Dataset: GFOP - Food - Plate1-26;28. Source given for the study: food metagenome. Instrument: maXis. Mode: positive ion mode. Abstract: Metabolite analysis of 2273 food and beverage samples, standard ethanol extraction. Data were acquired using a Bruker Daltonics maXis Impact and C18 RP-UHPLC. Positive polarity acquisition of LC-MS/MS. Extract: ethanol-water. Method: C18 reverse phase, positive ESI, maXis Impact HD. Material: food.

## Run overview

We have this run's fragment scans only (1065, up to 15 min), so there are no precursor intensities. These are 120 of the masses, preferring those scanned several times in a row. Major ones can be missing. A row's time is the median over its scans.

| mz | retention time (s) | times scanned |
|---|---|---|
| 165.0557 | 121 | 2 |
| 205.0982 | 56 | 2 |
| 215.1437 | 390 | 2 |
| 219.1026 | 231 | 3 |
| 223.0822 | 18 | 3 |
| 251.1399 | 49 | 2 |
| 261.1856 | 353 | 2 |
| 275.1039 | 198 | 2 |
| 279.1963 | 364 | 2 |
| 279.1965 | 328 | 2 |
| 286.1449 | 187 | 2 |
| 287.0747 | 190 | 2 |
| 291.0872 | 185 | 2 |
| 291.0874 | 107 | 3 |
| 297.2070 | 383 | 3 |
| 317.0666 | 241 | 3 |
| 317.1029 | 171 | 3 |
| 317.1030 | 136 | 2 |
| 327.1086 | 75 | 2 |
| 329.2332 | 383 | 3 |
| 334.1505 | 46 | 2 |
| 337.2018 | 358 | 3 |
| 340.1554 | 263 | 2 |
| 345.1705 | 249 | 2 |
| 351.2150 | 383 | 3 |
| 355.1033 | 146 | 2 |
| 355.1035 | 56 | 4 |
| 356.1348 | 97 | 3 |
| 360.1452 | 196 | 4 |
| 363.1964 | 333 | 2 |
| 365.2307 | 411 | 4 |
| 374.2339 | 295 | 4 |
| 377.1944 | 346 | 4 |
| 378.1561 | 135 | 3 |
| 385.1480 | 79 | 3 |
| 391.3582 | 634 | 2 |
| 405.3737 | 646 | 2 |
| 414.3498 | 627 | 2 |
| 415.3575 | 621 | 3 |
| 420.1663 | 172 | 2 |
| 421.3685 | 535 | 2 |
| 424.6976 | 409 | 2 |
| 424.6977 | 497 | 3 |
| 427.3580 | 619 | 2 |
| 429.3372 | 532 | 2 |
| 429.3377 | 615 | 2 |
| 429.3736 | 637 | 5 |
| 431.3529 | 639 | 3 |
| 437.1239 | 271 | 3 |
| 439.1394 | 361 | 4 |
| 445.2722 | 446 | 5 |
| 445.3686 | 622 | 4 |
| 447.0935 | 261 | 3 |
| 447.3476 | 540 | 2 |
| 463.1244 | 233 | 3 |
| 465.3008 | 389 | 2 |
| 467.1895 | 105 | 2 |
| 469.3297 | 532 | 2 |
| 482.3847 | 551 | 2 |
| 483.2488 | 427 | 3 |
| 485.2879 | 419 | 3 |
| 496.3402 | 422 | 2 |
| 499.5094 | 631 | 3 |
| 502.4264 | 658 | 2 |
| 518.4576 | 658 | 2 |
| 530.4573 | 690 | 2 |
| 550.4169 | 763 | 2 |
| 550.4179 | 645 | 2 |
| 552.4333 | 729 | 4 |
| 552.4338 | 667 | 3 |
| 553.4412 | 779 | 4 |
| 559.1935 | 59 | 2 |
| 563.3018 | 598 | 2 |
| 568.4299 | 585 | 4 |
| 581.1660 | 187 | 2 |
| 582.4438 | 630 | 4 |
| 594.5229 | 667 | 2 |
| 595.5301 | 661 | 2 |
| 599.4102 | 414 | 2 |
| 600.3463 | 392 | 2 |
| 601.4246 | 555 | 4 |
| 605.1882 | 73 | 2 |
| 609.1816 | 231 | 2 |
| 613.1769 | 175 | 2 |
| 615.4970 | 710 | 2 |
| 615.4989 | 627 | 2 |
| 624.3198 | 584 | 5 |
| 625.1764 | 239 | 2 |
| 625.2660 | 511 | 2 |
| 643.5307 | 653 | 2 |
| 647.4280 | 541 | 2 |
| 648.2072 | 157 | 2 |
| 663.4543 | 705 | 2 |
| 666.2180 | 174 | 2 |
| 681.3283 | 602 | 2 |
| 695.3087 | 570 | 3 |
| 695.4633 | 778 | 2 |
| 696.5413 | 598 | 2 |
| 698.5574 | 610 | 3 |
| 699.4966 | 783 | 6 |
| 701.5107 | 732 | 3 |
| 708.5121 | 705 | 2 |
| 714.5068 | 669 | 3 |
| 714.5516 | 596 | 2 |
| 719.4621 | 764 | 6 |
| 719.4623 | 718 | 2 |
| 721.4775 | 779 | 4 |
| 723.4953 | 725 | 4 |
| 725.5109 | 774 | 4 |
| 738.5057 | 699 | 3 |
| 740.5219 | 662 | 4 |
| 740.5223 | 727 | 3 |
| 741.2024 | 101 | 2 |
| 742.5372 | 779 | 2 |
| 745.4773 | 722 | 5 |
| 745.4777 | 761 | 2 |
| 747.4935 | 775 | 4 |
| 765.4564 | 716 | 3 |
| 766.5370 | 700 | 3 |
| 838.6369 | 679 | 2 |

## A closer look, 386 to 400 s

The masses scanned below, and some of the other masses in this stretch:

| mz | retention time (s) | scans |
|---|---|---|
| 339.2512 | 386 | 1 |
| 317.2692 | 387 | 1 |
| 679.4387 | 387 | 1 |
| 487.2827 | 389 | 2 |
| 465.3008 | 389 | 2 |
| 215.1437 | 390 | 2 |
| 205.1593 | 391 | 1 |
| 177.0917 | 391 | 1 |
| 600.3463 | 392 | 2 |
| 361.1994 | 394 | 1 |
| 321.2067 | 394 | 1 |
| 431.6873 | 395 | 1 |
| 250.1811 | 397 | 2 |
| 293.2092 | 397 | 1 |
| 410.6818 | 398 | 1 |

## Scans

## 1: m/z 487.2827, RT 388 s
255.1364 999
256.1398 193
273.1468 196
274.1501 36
Ion formula probably C30H40NaO4+. Confidence 0.85.

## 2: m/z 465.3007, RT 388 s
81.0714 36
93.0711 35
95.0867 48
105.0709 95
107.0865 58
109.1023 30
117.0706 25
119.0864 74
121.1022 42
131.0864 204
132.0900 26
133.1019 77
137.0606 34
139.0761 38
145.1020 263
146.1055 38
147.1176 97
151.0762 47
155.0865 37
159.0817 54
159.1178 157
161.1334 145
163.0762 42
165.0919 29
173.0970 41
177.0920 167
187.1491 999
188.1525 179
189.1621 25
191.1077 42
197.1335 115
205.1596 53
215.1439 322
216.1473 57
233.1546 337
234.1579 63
The ion is C30H41O4+. Confidence 0.99.

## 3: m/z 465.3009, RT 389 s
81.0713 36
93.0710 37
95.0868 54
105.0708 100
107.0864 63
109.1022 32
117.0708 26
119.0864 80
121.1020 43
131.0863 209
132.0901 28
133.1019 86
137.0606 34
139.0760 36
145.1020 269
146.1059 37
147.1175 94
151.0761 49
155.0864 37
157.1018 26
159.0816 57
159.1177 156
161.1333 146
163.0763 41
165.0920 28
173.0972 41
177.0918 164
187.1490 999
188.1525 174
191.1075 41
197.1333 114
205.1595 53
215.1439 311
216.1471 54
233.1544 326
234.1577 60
The ion is C30H41O4+. Confidence 0.99.

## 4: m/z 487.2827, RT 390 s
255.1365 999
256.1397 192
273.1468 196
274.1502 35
Ion formula probably C30H40NaO4+. Confidence 0.85.

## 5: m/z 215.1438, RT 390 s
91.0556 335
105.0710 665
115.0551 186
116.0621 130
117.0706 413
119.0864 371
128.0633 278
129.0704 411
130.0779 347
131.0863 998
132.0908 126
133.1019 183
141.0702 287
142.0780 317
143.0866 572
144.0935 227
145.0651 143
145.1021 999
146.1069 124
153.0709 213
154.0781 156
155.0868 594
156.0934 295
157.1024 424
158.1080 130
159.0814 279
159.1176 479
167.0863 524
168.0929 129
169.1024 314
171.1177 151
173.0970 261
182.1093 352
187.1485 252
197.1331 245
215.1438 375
The ion is C15H19O+. Confidence 1.00.

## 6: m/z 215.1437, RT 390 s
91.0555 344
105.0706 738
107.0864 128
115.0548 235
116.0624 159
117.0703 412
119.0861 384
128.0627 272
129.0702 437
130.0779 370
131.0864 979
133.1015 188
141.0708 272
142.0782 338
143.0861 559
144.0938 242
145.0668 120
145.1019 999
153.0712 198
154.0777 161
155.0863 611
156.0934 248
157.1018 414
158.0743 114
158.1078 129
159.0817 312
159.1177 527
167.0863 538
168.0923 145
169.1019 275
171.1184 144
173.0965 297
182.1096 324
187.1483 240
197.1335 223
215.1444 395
The ion is C15H19O+. Confidence 1.00.

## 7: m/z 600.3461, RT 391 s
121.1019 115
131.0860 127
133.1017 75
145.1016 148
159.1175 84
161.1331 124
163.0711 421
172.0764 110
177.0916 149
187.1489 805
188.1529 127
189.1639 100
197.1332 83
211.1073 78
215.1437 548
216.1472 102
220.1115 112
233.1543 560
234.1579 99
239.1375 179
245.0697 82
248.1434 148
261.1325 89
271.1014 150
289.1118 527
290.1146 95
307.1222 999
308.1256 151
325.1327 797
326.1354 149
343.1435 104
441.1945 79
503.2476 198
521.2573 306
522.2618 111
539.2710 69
Low-mass fragments fit 161.1331 C12H17+, 159.1175 C12H15+, 145.1016 C11H13+, 131.0860 C10H11+, 121.1019 C9H13+.

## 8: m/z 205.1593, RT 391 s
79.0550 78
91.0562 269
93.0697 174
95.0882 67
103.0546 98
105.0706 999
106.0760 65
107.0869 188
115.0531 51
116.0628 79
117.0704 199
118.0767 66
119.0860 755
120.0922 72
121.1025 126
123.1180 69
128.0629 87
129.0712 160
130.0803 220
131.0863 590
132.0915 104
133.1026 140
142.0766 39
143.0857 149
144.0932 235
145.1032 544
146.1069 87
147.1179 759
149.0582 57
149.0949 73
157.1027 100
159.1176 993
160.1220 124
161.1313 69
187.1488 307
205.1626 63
The ion is C14H21O+. Confidence 1.00.

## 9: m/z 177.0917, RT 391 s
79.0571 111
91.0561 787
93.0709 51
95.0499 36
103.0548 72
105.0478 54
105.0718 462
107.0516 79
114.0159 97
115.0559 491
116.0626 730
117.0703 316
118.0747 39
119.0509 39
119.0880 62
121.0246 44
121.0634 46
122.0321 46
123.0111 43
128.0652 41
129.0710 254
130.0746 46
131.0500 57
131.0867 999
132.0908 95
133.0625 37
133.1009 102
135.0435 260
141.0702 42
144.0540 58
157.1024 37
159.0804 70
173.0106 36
Mass differences fit CH2O2 to 131.0867, C2H4O2 to 117.0703. Ion formula probably C11H13O2+. This spectrum alone may not be enough to confirm it. Confidence 0.81.

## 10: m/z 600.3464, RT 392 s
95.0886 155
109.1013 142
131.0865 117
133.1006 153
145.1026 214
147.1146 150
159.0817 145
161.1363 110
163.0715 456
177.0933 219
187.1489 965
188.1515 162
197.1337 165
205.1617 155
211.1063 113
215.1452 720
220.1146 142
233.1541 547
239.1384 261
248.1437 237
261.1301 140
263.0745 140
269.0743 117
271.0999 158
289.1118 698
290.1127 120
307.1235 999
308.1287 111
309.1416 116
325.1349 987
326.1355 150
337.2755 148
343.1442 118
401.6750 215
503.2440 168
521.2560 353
Low-mass fragments fit 145.1026 C11H13+, 131.0865 C10H11+, 109.1013 C8H13+.

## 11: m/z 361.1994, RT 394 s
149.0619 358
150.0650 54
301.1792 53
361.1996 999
Mass differences fit C2H4O2 to 301.1792. Ion formula probably C19H30NaO5+.

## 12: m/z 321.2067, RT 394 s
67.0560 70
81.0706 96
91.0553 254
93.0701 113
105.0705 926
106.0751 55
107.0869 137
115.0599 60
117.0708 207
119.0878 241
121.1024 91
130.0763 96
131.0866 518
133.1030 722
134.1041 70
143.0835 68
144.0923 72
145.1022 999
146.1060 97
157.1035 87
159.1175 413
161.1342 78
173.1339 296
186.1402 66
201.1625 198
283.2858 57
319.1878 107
The ion is C19H29O4+. Confidence 1.00.

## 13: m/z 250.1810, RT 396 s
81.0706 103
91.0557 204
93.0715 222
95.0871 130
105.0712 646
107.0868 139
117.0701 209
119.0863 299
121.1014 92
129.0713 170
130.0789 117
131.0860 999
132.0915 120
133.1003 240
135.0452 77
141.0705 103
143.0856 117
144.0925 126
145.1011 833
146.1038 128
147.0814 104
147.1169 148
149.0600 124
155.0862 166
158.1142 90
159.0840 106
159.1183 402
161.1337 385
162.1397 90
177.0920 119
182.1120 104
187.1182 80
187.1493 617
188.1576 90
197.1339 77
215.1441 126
The ion is C15H24NO2+. Confidence 1.00. Likely class: Prenol lipids.

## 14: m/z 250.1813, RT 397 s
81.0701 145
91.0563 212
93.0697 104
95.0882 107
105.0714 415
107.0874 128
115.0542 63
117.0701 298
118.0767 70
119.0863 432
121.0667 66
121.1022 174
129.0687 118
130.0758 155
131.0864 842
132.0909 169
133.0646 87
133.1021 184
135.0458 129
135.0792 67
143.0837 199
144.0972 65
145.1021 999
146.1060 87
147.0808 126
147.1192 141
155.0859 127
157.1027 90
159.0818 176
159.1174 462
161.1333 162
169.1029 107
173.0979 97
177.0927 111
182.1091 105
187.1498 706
The ion is C15H24NO2+. Confidence 1.00. Likely class: Prenol lipids.

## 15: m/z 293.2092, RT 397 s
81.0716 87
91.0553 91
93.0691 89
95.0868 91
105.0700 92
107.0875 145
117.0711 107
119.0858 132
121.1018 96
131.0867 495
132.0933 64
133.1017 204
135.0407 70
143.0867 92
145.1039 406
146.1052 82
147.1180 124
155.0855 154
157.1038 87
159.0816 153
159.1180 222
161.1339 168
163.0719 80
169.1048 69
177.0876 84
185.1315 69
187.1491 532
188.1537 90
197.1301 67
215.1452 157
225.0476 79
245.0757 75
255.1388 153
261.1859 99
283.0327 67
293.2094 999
Low-mass fragments fit 95.0868 C7H11+, 91.0553 C7H7+. Possible markers: 91.0553 (benzyl or tropylium).

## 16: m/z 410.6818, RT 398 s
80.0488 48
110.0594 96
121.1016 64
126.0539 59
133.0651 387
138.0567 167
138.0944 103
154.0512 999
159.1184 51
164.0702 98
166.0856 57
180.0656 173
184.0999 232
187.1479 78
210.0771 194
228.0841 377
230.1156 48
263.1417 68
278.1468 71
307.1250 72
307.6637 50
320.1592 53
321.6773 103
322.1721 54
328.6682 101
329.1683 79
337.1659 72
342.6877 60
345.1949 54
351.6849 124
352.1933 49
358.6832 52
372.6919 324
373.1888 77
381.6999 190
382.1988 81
Low-mass fragments fit 159.1184 C12H15+, 154.0512 C7H8NO3+, 121.1016 C9H13+.

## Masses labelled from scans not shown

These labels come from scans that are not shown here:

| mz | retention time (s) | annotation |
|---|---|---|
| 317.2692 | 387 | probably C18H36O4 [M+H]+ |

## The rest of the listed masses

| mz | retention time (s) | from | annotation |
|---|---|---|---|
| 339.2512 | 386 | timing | probably [M+Na]+ of the molecule that gives 317.2692 (C18H36O4) |
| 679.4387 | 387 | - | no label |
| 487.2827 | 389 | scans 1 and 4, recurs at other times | tentatively C30H40NaO4+ (perhaps background, or a peak's tail) |
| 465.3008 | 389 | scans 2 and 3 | C30H41O4+ |
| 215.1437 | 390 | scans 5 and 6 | C15H19O+ |
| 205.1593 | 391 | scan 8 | C14H21O+ |
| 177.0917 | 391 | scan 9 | tentatively C11H13O2+ |
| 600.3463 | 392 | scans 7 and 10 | no label |
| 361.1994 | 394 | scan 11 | tentatively C19H30NaO5+ |
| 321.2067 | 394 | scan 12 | C19H29O4+ |
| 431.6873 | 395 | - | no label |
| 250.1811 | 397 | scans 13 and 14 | C15H24NO2+ |
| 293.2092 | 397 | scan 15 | no label |
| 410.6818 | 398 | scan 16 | no label |

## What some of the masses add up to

- At 387 s, 2 masses probably come from one molecule, C18H36O4: 317.2692 [M+H]+ and 339.2512 [M+Na]+.